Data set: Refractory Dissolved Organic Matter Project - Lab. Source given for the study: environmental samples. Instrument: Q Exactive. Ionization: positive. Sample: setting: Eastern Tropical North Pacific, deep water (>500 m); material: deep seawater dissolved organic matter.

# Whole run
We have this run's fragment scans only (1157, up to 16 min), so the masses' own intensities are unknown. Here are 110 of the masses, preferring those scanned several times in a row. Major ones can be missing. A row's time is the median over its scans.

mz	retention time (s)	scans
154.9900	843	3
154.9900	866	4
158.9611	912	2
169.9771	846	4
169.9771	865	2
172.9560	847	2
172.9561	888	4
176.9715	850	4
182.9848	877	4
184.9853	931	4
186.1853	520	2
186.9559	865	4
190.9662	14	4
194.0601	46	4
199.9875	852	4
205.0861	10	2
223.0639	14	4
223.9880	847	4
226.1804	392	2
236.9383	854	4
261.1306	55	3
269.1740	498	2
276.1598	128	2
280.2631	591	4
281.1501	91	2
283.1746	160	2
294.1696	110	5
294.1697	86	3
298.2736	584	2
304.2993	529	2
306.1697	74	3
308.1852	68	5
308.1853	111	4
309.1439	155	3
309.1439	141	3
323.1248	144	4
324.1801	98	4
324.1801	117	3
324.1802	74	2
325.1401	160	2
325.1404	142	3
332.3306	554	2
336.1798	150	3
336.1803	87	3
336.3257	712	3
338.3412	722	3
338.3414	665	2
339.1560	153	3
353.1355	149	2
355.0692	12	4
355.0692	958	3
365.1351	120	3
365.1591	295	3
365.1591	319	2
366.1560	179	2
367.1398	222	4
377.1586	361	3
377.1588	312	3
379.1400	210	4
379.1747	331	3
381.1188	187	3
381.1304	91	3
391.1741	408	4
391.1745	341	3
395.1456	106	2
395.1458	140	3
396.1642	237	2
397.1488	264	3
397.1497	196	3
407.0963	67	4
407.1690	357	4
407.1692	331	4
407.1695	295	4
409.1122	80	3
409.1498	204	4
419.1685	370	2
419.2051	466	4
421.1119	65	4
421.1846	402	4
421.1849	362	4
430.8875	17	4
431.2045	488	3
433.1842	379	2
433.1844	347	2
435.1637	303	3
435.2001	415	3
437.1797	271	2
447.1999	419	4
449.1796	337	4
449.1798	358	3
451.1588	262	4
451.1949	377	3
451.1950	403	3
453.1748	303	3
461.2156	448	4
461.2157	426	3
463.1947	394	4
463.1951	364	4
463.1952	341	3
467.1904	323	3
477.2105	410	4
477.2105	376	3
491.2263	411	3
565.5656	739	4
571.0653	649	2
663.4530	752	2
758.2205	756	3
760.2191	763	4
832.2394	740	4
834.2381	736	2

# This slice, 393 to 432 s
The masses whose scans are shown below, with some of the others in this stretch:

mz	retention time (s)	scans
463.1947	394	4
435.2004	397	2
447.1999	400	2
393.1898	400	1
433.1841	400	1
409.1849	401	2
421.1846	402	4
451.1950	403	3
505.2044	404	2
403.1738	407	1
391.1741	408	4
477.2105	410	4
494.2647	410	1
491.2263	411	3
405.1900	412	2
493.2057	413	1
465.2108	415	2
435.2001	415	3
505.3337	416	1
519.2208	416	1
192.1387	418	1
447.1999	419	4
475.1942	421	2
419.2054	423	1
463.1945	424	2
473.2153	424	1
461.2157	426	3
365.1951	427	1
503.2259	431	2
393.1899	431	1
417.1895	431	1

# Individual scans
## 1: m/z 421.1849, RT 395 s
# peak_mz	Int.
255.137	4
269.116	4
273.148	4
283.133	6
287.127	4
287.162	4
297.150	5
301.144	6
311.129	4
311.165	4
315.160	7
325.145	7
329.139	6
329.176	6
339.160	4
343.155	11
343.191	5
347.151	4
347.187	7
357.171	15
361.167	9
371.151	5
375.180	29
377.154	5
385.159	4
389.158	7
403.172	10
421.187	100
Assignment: Mass differences fit CH4O to 389.158, CH2O2 to 375.180. No confident formula. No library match.

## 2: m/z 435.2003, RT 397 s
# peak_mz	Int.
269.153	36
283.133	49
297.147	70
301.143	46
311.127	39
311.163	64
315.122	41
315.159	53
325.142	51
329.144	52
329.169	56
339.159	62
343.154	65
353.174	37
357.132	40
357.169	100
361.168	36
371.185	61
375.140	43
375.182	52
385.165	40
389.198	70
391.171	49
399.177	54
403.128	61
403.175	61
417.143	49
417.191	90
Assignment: The ion is C23H31O8+. Estimated probability 0.99.
Assigned peaks: 269.153 = C18H21O2+; 283.133 = C18H19O3+; 297.147 = C19H21O3+; 301.143 = C18H21O4+; 311.163 = C20H23O3+; 315.122 = C18H19O5+; 315.159 = C19H23O4+; 325.142 = C20H21O4+; 339.159 = C21H23O4+; 343.154 = C20H23O5+ (C3H8O3 lost); 353.174 = C22H25O4+; 357.132 = C20H21O6+; 357.169 = C21H25O5+ (C2H6O3 lost); 371.185 = C22H27O5+ (CH2O2 + H2O lost); 399.177 = C23H27O6+ (2 H2O lost); 417.191 = C23H29O7+ (H2O lost)

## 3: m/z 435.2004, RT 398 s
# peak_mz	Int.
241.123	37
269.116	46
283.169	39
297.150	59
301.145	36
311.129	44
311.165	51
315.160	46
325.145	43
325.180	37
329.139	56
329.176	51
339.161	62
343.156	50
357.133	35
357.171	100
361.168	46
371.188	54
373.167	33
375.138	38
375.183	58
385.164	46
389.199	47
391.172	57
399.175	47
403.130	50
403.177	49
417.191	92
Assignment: The ion is C23H31O8+. A better scan would help confirm this.

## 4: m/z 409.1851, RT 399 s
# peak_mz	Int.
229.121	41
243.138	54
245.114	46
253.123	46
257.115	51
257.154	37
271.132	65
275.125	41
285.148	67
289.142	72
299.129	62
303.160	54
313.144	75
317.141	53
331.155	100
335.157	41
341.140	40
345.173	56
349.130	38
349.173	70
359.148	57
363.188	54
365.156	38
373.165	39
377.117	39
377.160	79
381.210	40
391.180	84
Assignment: Best ion formula, uncertain: C21H29O8+. A better scan would help confirm this.

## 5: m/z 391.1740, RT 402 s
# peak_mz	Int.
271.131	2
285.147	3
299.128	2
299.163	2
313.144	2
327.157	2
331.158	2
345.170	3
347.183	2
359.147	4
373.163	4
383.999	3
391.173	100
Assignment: Likely formula C21H26O7 ([M+H]+, ion C21H27O7+). Estimated probability 0.86.
Assigned peaks: 271.131 = C17H19O3+; 285.147 = C18H21O3+; 299.128 = C18H19O4+ (C3H8O3 lost); 299.163 = C19H23O3+ (C2H4O4 lost); 327.157 = C20H23O4+ (CH2O2 + H2O lost); 347.183 = C20H27O5+ (CO2 lost); 359.147 = C20H23O6+ (CH4O lost); 373.163 = C21H25O6+ (H2O lost); 391.173 = precursor

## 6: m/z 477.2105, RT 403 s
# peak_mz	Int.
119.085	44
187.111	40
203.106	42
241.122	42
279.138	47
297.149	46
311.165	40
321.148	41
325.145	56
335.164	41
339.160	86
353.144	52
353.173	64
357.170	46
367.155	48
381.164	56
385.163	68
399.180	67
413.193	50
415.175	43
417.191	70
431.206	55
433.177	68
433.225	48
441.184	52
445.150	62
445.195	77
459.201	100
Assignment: The ion is C25H33O9+. Estimated probability 0.95.
Assigned peaks: 119.085 = C9H11+; 187.111 = C13H15O+; 203.106 = C13H15O2+; 241.122 = C16H17O2+; 279.138 = C19H19O2+; 335.164 = C22H23O3+; 353.173 = C22H25O4+; 385.163 = C22H25O6+ (C3H8O3 lost); 399.180 = C23H27O6+ (C2H6O3 lost); 413.193 = C24H29O6+ (CH2O2 + H2O lost); 415.175 = C23H27O7+ (C2H6O2 lost); 417.191 = C23H29O7+ (C2H4O2 lost); 431.206 = C24H31O7+ (CH2O2 lost); 459.201 = C25H31O8+ (H2O lost)

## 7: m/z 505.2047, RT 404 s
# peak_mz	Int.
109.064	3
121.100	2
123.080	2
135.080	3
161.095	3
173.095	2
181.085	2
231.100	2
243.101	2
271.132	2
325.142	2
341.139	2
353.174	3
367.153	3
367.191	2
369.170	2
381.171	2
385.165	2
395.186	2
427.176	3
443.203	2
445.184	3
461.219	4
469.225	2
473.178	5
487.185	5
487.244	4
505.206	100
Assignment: Best ion formula, uncertain: C26H33O10+. A better scan would help confirm this. Estimated probability 0.70.
Assigned peaks: 109.064 = C7H9O+; 121.100 = C9H13+; 123.080 = C8H11O+; 135.080 = C9H11O+; 161.095 = C11H13O+; 173.095 = C12H13O+; 181.085 = C10H13O3+; 231.100 = C14H15O3+; 243.101 = C15H15O3+; 271.132 = C17H19O3+; 325.142 = C20H21O4+; 353.174 = C22H25O4+; 367.153 = C22H23O5+; 369.170 = C22H25O5+; 443.203 = C25H31O7+ (CH2O3 lost); 445.184 = C24H29O8+ (C2H4O2 lost); 473.178 = C25H29O9+ (CH4O lost); 505.206 = precursor

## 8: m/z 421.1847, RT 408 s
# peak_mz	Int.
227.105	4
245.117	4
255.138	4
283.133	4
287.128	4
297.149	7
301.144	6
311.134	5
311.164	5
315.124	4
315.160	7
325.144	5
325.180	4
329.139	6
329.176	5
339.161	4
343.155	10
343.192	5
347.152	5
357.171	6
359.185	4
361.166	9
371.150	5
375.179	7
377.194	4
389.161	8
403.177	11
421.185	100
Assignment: The ion is C22H29O8+. A better scan would help confirm this.

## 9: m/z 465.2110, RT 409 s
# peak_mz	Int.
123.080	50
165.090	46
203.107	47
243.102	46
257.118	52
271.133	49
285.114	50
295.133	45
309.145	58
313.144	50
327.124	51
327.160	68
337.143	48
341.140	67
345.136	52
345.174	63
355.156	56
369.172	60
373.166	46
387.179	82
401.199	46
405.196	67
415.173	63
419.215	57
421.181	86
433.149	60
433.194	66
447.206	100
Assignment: Best ion formula, uncertain: C24H33O9+. A better scan would help confirm this.

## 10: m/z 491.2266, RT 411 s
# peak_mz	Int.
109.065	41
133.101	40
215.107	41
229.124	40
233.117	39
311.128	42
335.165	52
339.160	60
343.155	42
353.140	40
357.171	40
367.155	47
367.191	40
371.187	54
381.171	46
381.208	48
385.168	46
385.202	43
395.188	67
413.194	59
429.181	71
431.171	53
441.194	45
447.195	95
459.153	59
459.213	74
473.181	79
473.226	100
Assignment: Best ion formula, uncertain: C26H35O9+. A better scan would help confirm this.

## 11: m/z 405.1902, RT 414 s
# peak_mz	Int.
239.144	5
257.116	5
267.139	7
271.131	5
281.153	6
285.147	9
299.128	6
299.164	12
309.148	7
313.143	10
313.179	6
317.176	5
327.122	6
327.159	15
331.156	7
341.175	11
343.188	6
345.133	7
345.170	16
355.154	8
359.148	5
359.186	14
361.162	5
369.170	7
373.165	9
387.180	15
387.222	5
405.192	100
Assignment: Mass differences fit 2 H2O to 369.170, C2H6O to 359.148, CH2O2 + H2O to 341.175. No confident formula. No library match.

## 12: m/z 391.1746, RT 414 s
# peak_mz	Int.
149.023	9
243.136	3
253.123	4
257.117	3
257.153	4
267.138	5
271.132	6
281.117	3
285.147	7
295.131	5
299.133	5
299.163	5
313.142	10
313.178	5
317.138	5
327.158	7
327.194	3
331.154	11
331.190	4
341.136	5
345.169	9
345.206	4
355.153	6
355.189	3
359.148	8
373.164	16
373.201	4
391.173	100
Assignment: The ion is C21H27O7+. Estimated probability 1.00.
Assigned peaks: 149.023 = C8H5O3+; 257.117 = C16H17O3+; 257.153 = C17H21O2+; 267.138 = C18H19O2+; 271.132 = C17H19O3+; 281.117 = C18H17O3+; 285.147 = C18H21O3+; 295.131 = C19H19O3+; 299.163 = C19H23O3+ (C2H4O4 lost); 313.142 = C19H21O4+ (C2H6O3 lost); 313.178 = C20H25O3+ (CH2O4 lost); 317.138 = C18H21O5+ (C3H6O2 lost); 327.158 = C20H23O4+ (CH2O2 + H2O lost); 331.154 = C19H23O5+ (C2H4O2 lost); 341.136 = C20H21O5+; 345.169 = C20H25O5+ (CH2O2 lost); 355.153 = C21H23O5+ (2 H2O lost); 359.148 = C20H23O6+ (CH4O lost); 373.164 = C21H25O6+ (H2O lost); 391.173 = precursor

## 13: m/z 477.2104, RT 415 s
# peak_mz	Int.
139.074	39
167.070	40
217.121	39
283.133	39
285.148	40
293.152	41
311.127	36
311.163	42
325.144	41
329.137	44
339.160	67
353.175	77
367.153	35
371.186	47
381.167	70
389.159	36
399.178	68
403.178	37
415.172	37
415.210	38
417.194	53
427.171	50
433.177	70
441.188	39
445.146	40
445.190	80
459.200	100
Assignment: The ion is C25H33O9+. Estimated probability 0.91.
Assigned peaks: 139.074 = C8H11O2+; 167.070 = C9H11O3+; 217.121 = C14H17O2+; 283.133 = C18H19O3+; 285.148 = C18H21O3+; 293.152 = C20H21O2+; 311.127 = C19H19O4+; 311.163 = C20H23O3+; 329.137 = C19H21O5+; 353.175 = C22H25O4+; 367.153 = C22H23O5+; 381.167 = C23H25O5+; 389.159 = C21H25O7+ (C4H8O2 lost); 399.178 = C23H27O6+ (C2H6O3 lost); 415.210 = C24H31O6+ (CH2O3 lost); 441.188 = C25H29O7+ (2 H2O lost); 459.200 = C25H31O8+ (H2O lost)

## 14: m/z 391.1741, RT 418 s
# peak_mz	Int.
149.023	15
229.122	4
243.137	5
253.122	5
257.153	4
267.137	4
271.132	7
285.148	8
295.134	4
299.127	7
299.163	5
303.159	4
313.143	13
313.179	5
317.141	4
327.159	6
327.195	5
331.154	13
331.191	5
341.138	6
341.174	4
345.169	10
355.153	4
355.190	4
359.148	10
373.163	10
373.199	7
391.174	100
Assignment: The ion is C21H27O7+. Estimated probability 1.00.
Assigned peaks: 149.023 = C8H5O3+; 229.122 = C15H17O2+; 243.137 = C16H19O2+; 257.153 = C17H21O2+; 267.137 = C18H19O2+; 271.132 = C17H19O3+; 285.148 = C18H21O3+; 299.127 = C18H19O4+ (C3H8O3 lost); 299.163 = C19H23O3+ (C2H4O4 lost); 303.159 = C18H23O4+ (C3H4O3 lost); 313.143 = C19H21O4+ (C2H6O3 lost); 313.179 = C20H25O3+ (CH2O4 lost); 327.159 = C20H23O4+ (CH2O2 + H2O lost); 331.154 = C19H23O5+ (C2H4O2 lost); 341.138 = C20H21O5+; 345.169 = C20H25O5+ (CH2O2 lost); 355.153 = C21H23O5+ (2 H2O lost); 359.148 = C20H23O6+ (CH4O lost); 373.163 = C21H25O6+ (H2O lost); 391.174 = precursor

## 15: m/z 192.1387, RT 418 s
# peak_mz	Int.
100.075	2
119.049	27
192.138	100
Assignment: The ion is C12H18NO+. Estimated probability 1.00. Class: Benzene and substituted derivatives.
Assigned peaks: 100.075 = C5H10NO+ (C7H8 lost); 119.049 = C8H7O+ (C4H11N lost); 192.138 = precursor

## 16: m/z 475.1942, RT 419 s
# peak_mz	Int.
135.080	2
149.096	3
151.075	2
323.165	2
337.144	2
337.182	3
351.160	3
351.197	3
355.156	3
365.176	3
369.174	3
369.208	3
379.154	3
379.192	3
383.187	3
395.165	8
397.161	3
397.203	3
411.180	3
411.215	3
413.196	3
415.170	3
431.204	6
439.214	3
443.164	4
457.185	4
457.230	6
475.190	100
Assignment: Mass differences fit CO2 to 431.204. Fragments with one fitting formula: 151.075 C9H11O2+, 149.096 C10H13O+, 135.080 C9H11O+. No confident formula. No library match.

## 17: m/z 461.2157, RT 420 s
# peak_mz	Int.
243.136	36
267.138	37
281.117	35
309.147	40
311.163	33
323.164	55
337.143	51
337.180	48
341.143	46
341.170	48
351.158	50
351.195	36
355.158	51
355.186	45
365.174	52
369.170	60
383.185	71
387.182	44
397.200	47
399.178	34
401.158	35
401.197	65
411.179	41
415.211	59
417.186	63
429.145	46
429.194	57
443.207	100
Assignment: Best ion formula, uncertain: C25H33O8+. Estimated probability 0.61.
Assigned peaks: 267.138 = C18H19O2+; 281.117 = C18H17O3+; 309.147 = C20H21O3+; 311.163 = C20H23O3+; 323.164 = C21H23O3+; 351.158 = C22H23O4+; 351.195 = C23H27O3+; 365.174 = C23H25O4+; 383.185 = C23H27O5+ (C2H6O3 lost); 397.200 = C24H29O5+ (CH2O2 + H2O lost); 399.178 = C23H27O6+ (C2H6O2 lost); 401.158 = C22H25O7+ (C3H8O lost); 411.179 = C24H27O6+; 415.211 = C24H31O6+ (CH2O2 lost)

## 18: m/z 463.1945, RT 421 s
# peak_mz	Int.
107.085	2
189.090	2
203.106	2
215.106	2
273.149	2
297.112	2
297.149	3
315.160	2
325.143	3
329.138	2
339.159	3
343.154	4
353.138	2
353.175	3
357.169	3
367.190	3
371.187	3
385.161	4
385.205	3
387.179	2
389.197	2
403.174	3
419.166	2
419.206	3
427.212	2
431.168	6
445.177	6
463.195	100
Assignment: Best ion formula, uncertain: C24H31O9+. A better scan would help confirm this. Estimated probability 0.88.
Candidates for C24H30O9 [M+H]+, with the chance of each: COC(=O)C1CC(OC(C)=O)C(=O)C2C1(C)CCC1C(=O)OC(C(O)c3ccco3)CC12C (16%); COC(=O)C1CC(OC(C)=O)C(=O)C2C1(C)CCC1C(=O)OC(c3ccoc3CO)CC12C (13%); COC(=O)C1C2C3(CCC(OC(C)=O)C2(C)C(=O)O3)C2CCC3(OC(C)=O)CC12C(=O)C3C (4%); other (67%)
Assigned peaks: 107.085 = C8H11+; 189.090 = C12H13O2+; 203.106 = C13H15O2+; 215.106 = C14H15O2+; 297.112 = C18H17O4+; 297.149 = C19H21O3+; 325.143 = C20H21O4+; 329.138 = C19H21O5+; 353.138 = C21H21O5+; 353.175 = C22H25O4+; 357.169 = C21H25O5+; 367.190 = C23H27O4+ (CH4O5 lost); 387.179 = C22H27O6+ (C2H4O3 lost); 403.174 = C22H27O7+ (C2H4O2 lost); 419.206 = C23H31O7+ (CO2 lost); 431.168 = C23H27O8+ (CH4O lost); 463.195 = precursor

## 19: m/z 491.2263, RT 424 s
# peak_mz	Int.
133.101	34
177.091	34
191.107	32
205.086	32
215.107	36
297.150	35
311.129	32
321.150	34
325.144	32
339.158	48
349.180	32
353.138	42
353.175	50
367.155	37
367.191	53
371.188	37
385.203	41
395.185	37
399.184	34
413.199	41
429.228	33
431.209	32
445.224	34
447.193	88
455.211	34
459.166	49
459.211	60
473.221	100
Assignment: Best ion formula, uncertain: C26H35O9+. A better scan would help confirm this.

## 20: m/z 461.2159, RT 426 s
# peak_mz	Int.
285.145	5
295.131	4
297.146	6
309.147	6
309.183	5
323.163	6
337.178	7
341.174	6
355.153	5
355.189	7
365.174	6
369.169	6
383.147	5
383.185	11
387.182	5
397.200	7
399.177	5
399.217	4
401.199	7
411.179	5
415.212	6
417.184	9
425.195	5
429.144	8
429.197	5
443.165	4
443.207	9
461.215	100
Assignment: Best ion formula, uncertain: C25H33O8+. Estimated probability 0.61.
Assigned peaks: 295.131 = C19H19O3+; 297.146 = C19H21O3+; 309.147 = C20H21O3+; 309.183 = C21H25O2+; 323.163 = C21H23O3+; 337.178 = C22H25O3+; 341.174 = C21H25O4+; 355.153 = C21H23O5+; 355.189 = C22H27O4+; 365.174 = C23H25O4+; 369.169 = C22H25O5+ (C3H8O3 lost); 383.147 = C22H23O6+; 383.185 = C23H27O5+ (C2H6O3 lost); 397.200 = C24H29O5+ (CH2O2 + H2O lost); 399.177 = C23H27O6+ (C2H6O2 lost); 411.179 = C24H27O6+; 425.195 = C25H29O6+ (2 H2O lost); 461.215 = precursor

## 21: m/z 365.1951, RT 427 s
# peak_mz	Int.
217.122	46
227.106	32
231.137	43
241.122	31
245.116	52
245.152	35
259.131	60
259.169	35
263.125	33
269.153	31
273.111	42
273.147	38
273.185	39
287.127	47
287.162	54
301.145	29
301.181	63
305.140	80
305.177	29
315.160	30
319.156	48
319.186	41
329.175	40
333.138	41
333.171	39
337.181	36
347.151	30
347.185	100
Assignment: Likely formula C20H28O6 ([M+H]+, ion C20H29O6+). Estimated probability 0.94.
Assigned peaks: 217.122 = C14H17O2+; 231.137 = C15H19O2+; 245.116 = C15H17O3+; 245.152 = C16H21O2+; 259.131 = C16H19O3+; 259.169 = C17H23O2+; 269.153 = C18H21O2+; 273.147 = C17H21O3+ (C3H8O3 lost); 273.185 = C18H25O2+ (C2H4O4 lost); 287.127 = C17H19O4+; 287.162 = C18H23O3+ (C2H6O3 lost); 347.185 = C20H27O5+ (H2O lost)

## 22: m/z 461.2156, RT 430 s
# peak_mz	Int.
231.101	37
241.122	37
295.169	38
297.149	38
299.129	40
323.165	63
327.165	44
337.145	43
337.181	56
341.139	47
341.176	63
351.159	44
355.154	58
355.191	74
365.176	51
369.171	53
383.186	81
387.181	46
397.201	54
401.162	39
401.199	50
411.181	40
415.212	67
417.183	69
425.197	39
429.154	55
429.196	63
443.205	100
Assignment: The ion is C25H33O8+. A better scan would help confirm this.

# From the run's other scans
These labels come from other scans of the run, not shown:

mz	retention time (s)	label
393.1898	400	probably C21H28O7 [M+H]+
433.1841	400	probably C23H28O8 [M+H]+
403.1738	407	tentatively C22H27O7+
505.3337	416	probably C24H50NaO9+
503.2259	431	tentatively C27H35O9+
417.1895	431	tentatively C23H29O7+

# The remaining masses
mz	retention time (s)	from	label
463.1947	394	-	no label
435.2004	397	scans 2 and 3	C23H31O8+
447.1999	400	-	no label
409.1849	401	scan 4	tentatively C21H29O8+
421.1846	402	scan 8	probably C22H29O8+
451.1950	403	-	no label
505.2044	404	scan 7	tentatively C26H33O10+
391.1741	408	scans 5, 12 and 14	probably C21H26O7 [M+H]+
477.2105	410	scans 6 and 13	C25H33O9+
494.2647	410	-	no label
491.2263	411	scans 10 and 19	tentatively C26H35O9+
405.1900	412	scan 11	no label
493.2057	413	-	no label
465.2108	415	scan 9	tentatively C24H33O9+
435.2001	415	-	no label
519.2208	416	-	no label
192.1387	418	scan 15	C12H18NO+
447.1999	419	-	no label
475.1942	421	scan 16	no label
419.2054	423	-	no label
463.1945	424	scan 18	tentatively C24H31O9+
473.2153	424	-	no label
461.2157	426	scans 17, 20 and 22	tentatively C25H33O8+
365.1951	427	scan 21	probably C20H28O6 [M+H]+
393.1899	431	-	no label